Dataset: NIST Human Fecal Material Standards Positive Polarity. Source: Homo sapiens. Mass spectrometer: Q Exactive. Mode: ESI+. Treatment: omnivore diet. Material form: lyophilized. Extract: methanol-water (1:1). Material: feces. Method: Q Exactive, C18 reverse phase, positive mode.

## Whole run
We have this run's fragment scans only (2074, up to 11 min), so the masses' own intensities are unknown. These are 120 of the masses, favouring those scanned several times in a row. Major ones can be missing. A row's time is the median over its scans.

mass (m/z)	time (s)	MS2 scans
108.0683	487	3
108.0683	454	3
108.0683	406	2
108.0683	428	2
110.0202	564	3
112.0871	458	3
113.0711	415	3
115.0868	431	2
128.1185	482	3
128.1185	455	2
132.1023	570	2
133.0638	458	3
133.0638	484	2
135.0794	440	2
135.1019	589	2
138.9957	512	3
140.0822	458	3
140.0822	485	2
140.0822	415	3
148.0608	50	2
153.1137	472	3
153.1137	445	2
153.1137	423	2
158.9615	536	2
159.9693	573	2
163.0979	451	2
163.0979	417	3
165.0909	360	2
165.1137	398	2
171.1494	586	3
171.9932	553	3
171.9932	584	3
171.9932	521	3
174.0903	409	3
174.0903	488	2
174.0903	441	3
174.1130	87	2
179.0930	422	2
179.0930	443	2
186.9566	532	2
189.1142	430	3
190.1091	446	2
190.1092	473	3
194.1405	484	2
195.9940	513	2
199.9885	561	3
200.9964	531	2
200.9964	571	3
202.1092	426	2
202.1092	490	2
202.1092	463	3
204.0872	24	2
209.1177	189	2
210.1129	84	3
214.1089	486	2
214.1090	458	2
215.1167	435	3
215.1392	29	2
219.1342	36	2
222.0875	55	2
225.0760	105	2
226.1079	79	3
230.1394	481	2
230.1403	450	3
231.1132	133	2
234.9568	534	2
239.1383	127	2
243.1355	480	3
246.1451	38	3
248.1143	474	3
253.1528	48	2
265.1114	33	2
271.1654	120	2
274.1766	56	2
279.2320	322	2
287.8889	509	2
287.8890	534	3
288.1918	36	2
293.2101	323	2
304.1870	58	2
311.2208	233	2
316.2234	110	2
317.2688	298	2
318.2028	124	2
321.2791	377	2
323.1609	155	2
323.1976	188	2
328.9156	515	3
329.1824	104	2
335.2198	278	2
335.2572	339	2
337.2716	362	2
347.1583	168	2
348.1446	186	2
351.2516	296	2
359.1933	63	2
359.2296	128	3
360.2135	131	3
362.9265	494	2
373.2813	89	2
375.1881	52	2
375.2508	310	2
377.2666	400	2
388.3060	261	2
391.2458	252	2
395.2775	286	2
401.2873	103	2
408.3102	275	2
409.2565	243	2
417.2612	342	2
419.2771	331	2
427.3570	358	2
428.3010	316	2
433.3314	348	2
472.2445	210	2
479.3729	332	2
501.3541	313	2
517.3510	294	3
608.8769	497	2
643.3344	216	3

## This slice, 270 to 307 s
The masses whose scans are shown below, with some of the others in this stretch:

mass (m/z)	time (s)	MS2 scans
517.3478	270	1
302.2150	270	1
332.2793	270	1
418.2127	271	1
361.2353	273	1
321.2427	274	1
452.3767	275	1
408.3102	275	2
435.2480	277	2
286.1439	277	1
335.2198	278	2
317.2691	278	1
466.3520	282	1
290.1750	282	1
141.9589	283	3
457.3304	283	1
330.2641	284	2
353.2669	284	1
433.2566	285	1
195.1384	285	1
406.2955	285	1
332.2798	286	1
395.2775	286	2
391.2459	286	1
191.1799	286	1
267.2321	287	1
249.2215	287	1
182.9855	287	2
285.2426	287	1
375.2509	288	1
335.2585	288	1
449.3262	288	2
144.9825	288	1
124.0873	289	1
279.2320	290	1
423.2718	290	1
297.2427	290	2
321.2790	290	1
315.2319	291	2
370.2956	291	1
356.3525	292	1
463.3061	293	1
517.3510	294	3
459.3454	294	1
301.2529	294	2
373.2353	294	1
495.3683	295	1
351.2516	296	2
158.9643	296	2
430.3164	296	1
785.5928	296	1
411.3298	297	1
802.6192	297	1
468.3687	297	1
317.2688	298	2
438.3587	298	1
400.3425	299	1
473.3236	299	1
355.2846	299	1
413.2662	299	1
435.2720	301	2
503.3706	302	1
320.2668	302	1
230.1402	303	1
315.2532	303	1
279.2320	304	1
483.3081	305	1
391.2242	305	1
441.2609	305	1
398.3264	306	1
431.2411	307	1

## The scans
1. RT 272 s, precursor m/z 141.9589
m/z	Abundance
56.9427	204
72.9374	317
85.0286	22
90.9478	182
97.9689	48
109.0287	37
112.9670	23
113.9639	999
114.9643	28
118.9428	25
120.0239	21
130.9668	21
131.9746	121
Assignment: Likely inorganic or metal-containing ion.

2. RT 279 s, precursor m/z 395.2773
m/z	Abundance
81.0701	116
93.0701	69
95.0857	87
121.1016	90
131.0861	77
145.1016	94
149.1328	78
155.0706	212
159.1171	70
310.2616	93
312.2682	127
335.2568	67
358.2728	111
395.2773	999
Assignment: Mass differences fit C2H4O2 to 335.2568. Low-mass fragments fit 159.1171 C12H15+, 155.0706 C8H11O3+, 149.1328 C11H17+, 145.1016 C11H13+, 131.0861 C10H11+, 121.1016 C9H13+, 95.0857 C7H11+, 93.0701 C7H9+, 81.0701 C6H9+.

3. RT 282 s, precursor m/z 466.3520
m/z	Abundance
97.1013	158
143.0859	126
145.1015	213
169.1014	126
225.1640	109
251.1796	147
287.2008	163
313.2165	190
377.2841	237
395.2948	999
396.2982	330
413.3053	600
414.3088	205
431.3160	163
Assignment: C27H48NO5+; most likely C27H44O5 as [M+NH4]+. No structure assigned. Likely class: Steroids and steroid derivatives.
Possible structures for C27H44O5 [M+NH4]+ (probability): 3alpha,12alpha-Dihydroxy-7-oxo-5beta-cholestan-26-oic acid, CC(CCCC(C)C1CCC2C3C(=O)CC4CC(O)CCC4(C)C3CC(O)C12C)C(=O)O: 15%; CC1(C)CCC(C(C)(O)C2CCC3(O)C4=CCC5CC(O)C(O)CC5(C)C4CCC23C)O1: 4%; something else: 81%
Peaks: 97.1013: C7H13+; 143.0859: C11H11+; 145.1015: C11H13+; 169.1014: C13H13+; 225.1640: C17H21+; 251.1796: C19H23+; 377.2841: C27H37O+; 395.2948: C27H39O2+; 413.3053: C27H41O3+ (2 H2O + NH3 lost); 431.3160: C27H43O4+ (H2O + NH3 lost)

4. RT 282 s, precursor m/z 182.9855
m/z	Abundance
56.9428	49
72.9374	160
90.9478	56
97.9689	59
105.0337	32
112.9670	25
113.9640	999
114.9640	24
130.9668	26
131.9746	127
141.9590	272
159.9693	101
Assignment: Likely inorganic or metal-containing ion.

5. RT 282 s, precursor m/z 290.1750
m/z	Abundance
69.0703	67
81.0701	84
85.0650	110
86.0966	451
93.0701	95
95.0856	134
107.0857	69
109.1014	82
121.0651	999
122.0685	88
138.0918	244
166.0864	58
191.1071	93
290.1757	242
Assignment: The ion is C17H24NO3+.
Peaks: 69.0703: C5H9+; 81.0701: C6H9+; 85.0650: C5H9O+; 86.0966: C5H12N+; 93.0701: C7H9+; 95.0856: C7H11+; 107.0857: C8H11+; 109.1014: C8H13+; 121.0651: C8H9O+; 138.0918: C8H12NO+; 166.0864: C9H12NO2+; 191.1071: C12H15O2+ (C5H9NO lost); 290.1757: precursor

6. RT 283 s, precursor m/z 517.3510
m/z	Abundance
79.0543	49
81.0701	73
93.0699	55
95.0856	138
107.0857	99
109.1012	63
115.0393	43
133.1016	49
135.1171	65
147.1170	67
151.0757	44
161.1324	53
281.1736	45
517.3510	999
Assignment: Low-mass fragments fit 161.1324 C12H17+, 147.1170 C11H15+, 135.1171 C10H15+, 133.1016 C10H13+, 115.0393 C5H7O3+, 109.1012 C8H13+, 107.0857 C8H11+, 95.0856 C7H11+, 93.0699 C7H9+, 81.0701 C6H9+, 79.0543 C6H7+. Tentative formulas, best first: C31H49O6+ 0.20; C29H50NaO6+ 0.14.

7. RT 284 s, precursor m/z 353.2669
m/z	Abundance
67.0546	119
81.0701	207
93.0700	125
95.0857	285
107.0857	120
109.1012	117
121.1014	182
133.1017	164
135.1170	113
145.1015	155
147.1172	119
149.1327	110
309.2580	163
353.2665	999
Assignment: Low-mass fragments fit 149.1327 C11H17+, 147.1172 C11H15+, 145.1015 C11H13+, 135.1170 C10H15+, 133.1017 C10H13+, 121.1014 C9H13+, 109.1012 C8H13+, 107.0857 C8H11+, 95.0857 C7H11+, 93.0700 C7H9+, 81.0701 C6H9+, 67.0546 C5H7+. Tentative formulas, best first: C19H38NaO4+ 0.11.

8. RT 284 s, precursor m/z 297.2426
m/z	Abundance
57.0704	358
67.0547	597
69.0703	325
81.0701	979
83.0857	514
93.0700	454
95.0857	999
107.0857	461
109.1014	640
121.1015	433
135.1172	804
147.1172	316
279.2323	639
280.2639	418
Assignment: The ion is C18H33O3+.
Peaks: 57.0704: C4H9+; 67.0547: C5H7+; 69.0703: C5H9+; 81.0701: C6H9+; 83.0857: C6H11+; 93.0700: C7H9+; 95.0857: C7H11+; 107.0857: C8H11+; 109.1014: C8H13+; 121.1015: C9H13+; 135.1172: C10H15+; 147.1172: C11H15+; 279.2323: C18H31O2+ (H2O lost)

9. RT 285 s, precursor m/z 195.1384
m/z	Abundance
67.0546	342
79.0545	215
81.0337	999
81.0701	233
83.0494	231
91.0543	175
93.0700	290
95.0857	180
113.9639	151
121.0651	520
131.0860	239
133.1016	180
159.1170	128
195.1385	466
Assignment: The ion is C12H19O2+.
Peaks: 67.0546: C5H7+; 79.0545: C6H7+; 81.0337: C5H5O+; 81.0701: C6H9+; 83.0494: C5H7O+; 91.0543: C7H7+; 93.0700: C7H9+; 95.0857: C7H11+; 121.0651: C8H9O+ (C4H10O lost); 131.0860: C10H11+; 133.1016: C10H13+ (C2H6O2 lost); 159.1170: C12H15+ (2 H2O lost); 195.1385: precursor

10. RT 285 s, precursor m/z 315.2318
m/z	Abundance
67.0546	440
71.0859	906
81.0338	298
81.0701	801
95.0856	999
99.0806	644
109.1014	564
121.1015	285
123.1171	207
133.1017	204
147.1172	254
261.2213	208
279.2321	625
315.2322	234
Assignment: The ion is C21H31O2+.
Peaks: 67.0546: C5H7+; 71.0859: C5H11+; 81.0338: C5H5O+; 81.0701: C6H9+; 95.0856: C7H11+; 99.0806: C6H11O+; 109.1014: C8H13+; 121.1015: C9H13+; 123.1171: C9H15+; 133.1017: C10H13+; 147.1172: C11H15+; 261.2213: C18H29O+ (C3H2O lost); 315.2322: precursor

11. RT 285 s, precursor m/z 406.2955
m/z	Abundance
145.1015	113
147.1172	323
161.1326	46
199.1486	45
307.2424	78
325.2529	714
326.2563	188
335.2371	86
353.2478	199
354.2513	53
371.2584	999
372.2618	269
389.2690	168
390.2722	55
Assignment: The ion is C24H40NO4+. Likely class: Steroids and steroid derivatives.
Peaks: 145.1015: C11H13+; 147.1172: C11H15+; 161.1326: C12H17+; 199.1486: C15H19+; 307.2424: C23H31+; 325.2529: C23H33O+; 335.2371: C24H31O+; 353.2478: C24H33O2+ (2 H2O + NH3 lost); 371.2584: C24H35O3+ (H2O + NH3 lost); 389.2690: C24H37O4+ (NH3 lost)

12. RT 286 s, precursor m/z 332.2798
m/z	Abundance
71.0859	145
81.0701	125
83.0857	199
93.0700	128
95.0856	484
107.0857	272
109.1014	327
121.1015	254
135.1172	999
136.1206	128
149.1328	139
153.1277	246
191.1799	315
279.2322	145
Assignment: C18H38NO4+; most likely C18H34O4 as [M+NH4]+. No structure assigned.
Possible structures for C18H34O4 [M+NH4]+ (probability): CC(C)CC(C)(C#CC(C)(CC(C)C)OCCO)OCCO: 29%; something else: 71%
Peaks: 71.0859: C5H11+; 81.0701: C6H9+; 83.0857: C6H11+; 93.0700: C7H9+; 95.0856: C7H11+; 107.0857: C8H11+; 109.1014: C8H13+; 121.1015: C9H13+; 135.1172: C10H15+; 149.1328: C11H17+; 153.1277: C10H17O+; 279.2322: C18H31O2+ (2 H2O + NH3 lost)

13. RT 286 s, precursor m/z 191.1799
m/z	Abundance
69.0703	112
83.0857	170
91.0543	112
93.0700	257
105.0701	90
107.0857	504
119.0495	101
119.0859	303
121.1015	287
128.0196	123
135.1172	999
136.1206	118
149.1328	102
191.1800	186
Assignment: The ion is C14H23+. May be an in-source fragment.
Peaks: 69.0703: C5H9+; 83.0857: C6H11+; 91.0543: C7H7+; 93.0700: C7H9+ (C7H14 lost); 105.0701: C8H9+ (C6H14 lost); 107.0857: C8H11+ (C6H12 lost); 119.0859: C9H11+ (C5H12 lost); 121.1015: C9H13+ (C5H10 lost); 135.1172: C10H15+ (C4H8 lost); 149.1328: C11H17+ (C3H6 lost); 191.1800: precursor

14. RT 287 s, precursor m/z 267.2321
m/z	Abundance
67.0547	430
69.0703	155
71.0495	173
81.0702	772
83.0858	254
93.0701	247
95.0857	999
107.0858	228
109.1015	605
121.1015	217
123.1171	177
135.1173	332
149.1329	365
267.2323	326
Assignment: The ion is C17H31O2+.
Peaks: 67.0547: C5H7+; 69.0703: C5H9+; 71.0495: C4H7O+; 81.0702: C6H9+; 83.0858: C6H11+; 93.0701: C7H9+; 95.0857: C7H11+; 107.0858: C8H11+; 109.1015: C8H13+; 121.1015: C9H13+; 123.1171: C9H15+; 135.1173: C10H15+; 149.1329: C11H17+; 267.2323: precursor

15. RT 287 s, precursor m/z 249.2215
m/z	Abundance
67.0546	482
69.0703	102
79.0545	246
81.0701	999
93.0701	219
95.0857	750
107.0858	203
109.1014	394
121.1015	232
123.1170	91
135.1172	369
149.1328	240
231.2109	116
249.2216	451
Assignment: The ion is C17H29O+.
Peaks: 67.0546: C5H7+; 69.0703: C5H9+; 79.0545: C6H7+; 81.0701: C6H9+; 93.0701: C7H9+; 95.0857: C7H11+; 107.0858: C8H11+; 109.1014: C8H13+; 121.1015: C9H13+; 123.1170: C9H15+; 135.1172: C10H15+; 149.1328: C11H17+; 231.2109: C17H27+ (H2O lost); 249.2216: precursor

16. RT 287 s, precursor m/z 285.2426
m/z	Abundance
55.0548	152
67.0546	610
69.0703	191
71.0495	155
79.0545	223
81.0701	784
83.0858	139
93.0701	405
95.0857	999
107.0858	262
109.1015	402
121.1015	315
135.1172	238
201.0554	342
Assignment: The ion is C17H33O3+.
Peaks: 55.0548: C4H7+; 67.0546: C5H7+; 69.0703: C5H9+; 71.0495: C4H7O+; 79.0545: C6H7+; 81.0701: C6H9+; 83.0858: C6H11+; 93.0701: C7H9+; 95.0857: C7H11+; 107.0858: C8H11+; 109.1015: C8H13+; 121.1015: C9H13+; 135.1172: C10H15+

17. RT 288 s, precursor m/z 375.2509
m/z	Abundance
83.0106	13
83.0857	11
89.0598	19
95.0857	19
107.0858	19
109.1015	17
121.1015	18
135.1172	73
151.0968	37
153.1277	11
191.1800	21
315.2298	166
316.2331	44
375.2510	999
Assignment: C21H36NaO4+; most likely C21H36O4 as [M+Na]+. No structure assigned.
Peaks: 83.0106: C2H4NaO2+; 83.0857: C6H11+; 95.0857: C7H11+; 107.0858: C8H11+; 109.1015: C8H13+; 121.1015: C9H13+; 135.1172: C10H15+; 151.0968: C6H15O4+; 153.1277: C10H17O+; 191.1800: C14H23+; 315.2298: C19H32NaO2+ (C2H4O2 lost); 375.2510: precursor

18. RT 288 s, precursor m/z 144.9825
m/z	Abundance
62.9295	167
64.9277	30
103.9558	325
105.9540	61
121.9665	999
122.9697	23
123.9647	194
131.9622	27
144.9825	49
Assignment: Likely inorganic or metal-containing ion.

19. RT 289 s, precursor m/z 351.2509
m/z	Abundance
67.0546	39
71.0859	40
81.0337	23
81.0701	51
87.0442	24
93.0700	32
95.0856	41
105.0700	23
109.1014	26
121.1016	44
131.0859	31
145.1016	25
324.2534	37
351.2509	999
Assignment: Best ion formula, uncertain: C19H36NaO4+. This scan alone may not settle the call.
Peaks: 67.0546: C5H7+; 71.0859: C5H11+; 81.0337: C5H5O+; 81.0701: C6H9+; 87.0442: C4H7O2+; 93.0700: C7H9+; 95.0856: C7H11+; 105.0700: C8H9+; 109.1014: C8H13+; 121.1016: C9H13+; 131.0859: C10H11+; 145.1016: C11H13+; 351.2509: precursor

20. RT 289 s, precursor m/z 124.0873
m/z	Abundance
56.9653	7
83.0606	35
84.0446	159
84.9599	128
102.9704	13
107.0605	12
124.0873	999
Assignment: Best ion formula, uncertain: C6H10N3+.

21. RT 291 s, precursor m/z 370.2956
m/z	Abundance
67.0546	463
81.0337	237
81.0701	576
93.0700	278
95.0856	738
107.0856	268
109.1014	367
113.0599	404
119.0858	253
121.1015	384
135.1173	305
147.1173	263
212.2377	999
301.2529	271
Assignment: Appears at about the same time as scan 17, and together they fit one molecule, C21H36O4, as [M+Na]+ there and [M+NH4]+ here. So this ion is probably C21H40NO4+.
Peaks: 67.0546: C5H7+; 81.0337: C5H5O+; 81.0701: C6H9+; 93.0700: C7H9+; 95.0856: C7H11+; 107.0856: C8H11+; 109.1014: C8H13+; 113.0599: C6H9O2+; 119.0858: C9H11+; 121.1015: C9H13+; 135.1173: C10H15+; 147.1173: C11H15+; 212.2377: C14H30N+

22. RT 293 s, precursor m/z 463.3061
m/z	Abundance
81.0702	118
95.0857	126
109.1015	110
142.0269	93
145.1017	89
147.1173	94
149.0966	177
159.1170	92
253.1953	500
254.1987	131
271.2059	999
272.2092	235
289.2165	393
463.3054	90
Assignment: C27H43O6+; most likely C27H42O6 as [M+H]+. No structure assigned.
Peaks: 81.0702: C6H9+; 95.0857: C7H11+; 109.1015: C8H13+; 145.1017: C11H13+; 147.1173: C11H15+; 149.0966: C10H13O+; 159.1170: C12H15+; 253.1953: C19H25+; 271.2059: C19H27O+; 289.2165: C19H29O2+; 463.3054: precursor

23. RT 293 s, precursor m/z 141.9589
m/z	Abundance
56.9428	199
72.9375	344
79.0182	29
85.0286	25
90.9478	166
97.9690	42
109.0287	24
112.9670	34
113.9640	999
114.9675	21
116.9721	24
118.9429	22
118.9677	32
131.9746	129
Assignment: Likely inorganic or metal-containing ion.

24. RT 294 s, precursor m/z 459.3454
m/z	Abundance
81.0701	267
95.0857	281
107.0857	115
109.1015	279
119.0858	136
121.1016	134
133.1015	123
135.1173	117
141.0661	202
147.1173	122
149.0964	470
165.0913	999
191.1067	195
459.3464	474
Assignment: The ion is C29H47O4+. Likely class: Prenol lipids.
Peaks: 81.0701: C6H9+; 95.0857: C7H11+; 107.0857: C8H11+; 109.1015: C8H13+; 119.0858: C9H11+; 121.1016: C9H13+; 133.1015: C10H13+; 135.1173: C10H15+; 147.1173: C11H15+; 149.0964: C10H13O+; 165.0913: C10H13O2+; 191.1067: C12H15O2+; 459.3464: precursor

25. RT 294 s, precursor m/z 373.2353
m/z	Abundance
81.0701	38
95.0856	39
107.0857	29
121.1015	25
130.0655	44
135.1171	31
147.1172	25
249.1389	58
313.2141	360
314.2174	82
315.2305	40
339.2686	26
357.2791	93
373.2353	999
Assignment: C21H34NaO4+; most likely C21H34O4 as [M+Na]+. No structure assigned.
Peaks: 81.0701: C6H9+; 95.0856: C7H11+; 107.0857: C8H11+; 121.1015: C9H13+; 135.1171: C10H15+; 147.1172: C11H15+; 313.2141: C19H30NaO2+ (C2H4O2 lost); 315.2305: C19H32NaO2+ (C2H2O2 lost); 373.2353: precursor

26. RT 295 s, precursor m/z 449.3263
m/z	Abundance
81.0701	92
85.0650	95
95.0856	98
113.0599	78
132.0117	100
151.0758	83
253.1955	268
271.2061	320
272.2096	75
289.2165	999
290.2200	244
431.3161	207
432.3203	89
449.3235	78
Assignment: The ion is C27H45O5+. Likely class: Steroids and steroid derivatives.
Peaks: 81.0701: C6H9+; 85.0650: C5H9O+; 95.0856: C7H11+; 113.0599: C6H9O2+; 151.0758: C9H11O2+; 271.2061: C19H27O+; 289.2165: C19H29O2+; 431.3161: C27H43O4+ (H2O lost); 449.3235: precursor

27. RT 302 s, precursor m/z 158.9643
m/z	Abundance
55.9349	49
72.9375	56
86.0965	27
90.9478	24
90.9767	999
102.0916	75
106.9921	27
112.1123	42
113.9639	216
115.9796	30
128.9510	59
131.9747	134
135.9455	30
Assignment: Likely salt cluster ion.

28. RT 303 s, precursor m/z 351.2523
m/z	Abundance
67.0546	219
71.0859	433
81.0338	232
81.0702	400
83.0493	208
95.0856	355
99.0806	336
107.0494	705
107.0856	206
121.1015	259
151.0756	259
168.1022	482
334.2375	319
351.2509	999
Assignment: Low-mass fragments fit 121.1015 C9H13+, 107.0856 C8H11+, 107.0494 C7H7O+, 99.0806 C6H11O+, 95.0856 C7H11+, 83.0493 C5H7O+, 81.0702 C6H9+, 81.0338 C5H5O+, 71.0859 C5H11+, 67.0546 C5H7+.

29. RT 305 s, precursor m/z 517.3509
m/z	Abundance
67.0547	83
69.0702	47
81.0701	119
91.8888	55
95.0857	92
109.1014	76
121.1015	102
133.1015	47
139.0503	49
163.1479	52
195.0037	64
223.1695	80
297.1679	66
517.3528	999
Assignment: Best ion formula, uncertain: C31H49O6+. This scan alone may not settle the call.
Peaks: 67.0547: C5H7+; 69.0702: C5H9+; 81.0701: C6H9+; 95.0857: C7H11+; 109.1014: C8H13+; 121.1015: C9H13+; 133.1015: C10H13+; 163.1479: C12H19+; 223.1695: C14H23O2+; 517.3528: precursor

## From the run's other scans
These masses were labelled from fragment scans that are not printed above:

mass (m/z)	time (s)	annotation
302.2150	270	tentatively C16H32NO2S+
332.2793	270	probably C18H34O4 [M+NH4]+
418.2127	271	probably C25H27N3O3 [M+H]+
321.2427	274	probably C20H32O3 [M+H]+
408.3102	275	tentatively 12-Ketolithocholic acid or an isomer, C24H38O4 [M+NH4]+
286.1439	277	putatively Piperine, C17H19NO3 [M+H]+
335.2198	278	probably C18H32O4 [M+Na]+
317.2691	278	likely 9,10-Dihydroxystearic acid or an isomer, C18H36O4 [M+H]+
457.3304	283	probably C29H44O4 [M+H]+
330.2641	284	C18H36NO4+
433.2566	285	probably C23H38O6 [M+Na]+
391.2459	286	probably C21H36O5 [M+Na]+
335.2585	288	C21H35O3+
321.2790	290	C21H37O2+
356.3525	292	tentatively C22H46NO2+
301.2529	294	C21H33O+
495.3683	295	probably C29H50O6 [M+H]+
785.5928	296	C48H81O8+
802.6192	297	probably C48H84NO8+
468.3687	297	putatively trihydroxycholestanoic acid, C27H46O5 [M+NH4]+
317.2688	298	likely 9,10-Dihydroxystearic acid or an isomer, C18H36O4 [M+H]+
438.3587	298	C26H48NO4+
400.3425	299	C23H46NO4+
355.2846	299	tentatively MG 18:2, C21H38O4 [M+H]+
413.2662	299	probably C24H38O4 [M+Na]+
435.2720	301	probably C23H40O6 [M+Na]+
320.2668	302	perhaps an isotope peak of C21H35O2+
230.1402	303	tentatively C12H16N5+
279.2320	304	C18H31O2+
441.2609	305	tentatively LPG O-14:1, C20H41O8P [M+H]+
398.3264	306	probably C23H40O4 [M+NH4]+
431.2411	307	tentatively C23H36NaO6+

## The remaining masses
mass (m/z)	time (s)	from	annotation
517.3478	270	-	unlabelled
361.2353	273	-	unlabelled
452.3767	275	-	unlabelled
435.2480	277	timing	probably [M+2Na-H]+ of the molecule that gives 408.3102 (tentatively 12-Ketolithocholic acid or an isomer)
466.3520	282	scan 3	probably C27H44O5 [M+NH4]+
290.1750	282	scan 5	C17H24NO3+
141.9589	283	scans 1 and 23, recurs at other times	probably an inorganic or metal-containing ion (perhaps background, or a peak's tail)
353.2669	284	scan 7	unlabelled
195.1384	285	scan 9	C12H19O2+
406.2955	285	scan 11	C24H40NO4+
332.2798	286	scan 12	probably C18H34O4 [M+NH4]+
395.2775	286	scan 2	unlabelled
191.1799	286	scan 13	C14H23+
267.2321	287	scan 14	C17H31O2+
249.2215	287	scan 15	C17H29O+
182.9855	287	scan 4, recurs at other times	probably an inorganic or metal-containing ion (perhaps background, or a peak's tail)
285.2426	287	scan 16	C17H33O3+
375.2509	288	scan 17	probably C21H36O4 [M+Na]+
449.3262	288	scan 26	C27H45O5+
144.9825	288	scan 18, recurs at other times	probably an inorganic or metal-containing ion (perhaps background, or a peak's tail)
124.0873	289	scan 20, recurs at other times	tentatively C6H10N3+ (perhaps background, or a peak's tail)
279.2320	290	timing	probably [M+H-2H2O]+ of the molecule that gives 332.2798 (C18H34O4)
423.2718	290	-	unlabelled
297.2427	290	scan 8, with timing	probably [M+H-H2O]+ of the molecule that gives 332.2798 (C18H34O4)
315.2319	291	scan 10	C21H31O2+
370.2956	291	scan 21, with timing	probably [M+NH4]+ of the molecule that gives 375.2509 (C21H36O4)
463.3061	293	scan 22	probably C27H42O6 [M+H]+
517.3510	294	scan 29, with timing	tentatively C31H49O6+, though it may just be [M+Na]+ of the molecule that gives 495.3683 (C29H50O6)
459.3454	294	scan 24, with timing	probably [M+H-2H2O]+ of the molecule that gives 495.3683 (C29H50O6)
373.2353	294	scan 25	probably C21H34O4 [M+Na]+
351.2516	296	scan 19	tentatively C19H36NaO4+
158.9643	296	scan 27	probably a salt cluster ion
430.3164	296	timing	probably [M+NH4]+ of the molecule that gives 435.2720 (C23H40O6)
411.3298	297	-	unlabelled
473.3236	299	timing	probably [M+Na]+ of the molecule that gives 468.3687 (putatively trihydroxycholestanoic acid)
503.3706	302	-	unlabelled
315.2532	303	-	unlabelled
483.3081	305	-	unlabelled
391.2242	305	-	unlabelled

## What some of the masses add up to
- At 275 s, 2 masses probably come from one molecule, tentatively 12-Ketolithocholic acid or an isomer (C24H38O4): 408.3102 [M+NH4]+ and 435.2480 [M+2Na-H]+.
- At 286 s, 3 masses probably come from one molecule, C18H34O4: 332.2798 [M+NH4]+, 297.2427 [M+H-H2O]+ and 279.2320 [M+H-2H2O]+.
- At 288 s, 2 masses probably come from one molecule, C21H36O4: 375.2509 [M+Na]+ and 370.2956 [M+NH4]+.
- At 295 s, 2 masses probably come from one molecule, C29H50O6: 495.3683 [M+H]+ and 459.3454 [M+H-2H2O]+.
- At 297 s, 2 masses probably come from one molecule, putatively trihydroxycholestanoic acid (C27H46O5): 468.3687 [M+NH4]+ and 473.3236 [M+Na]+.
- At 301 s, 2 masses probably come from one molecule, C23H40O6: 435.2720 [M+Na]+ and 430.3164 [M+NH4]+.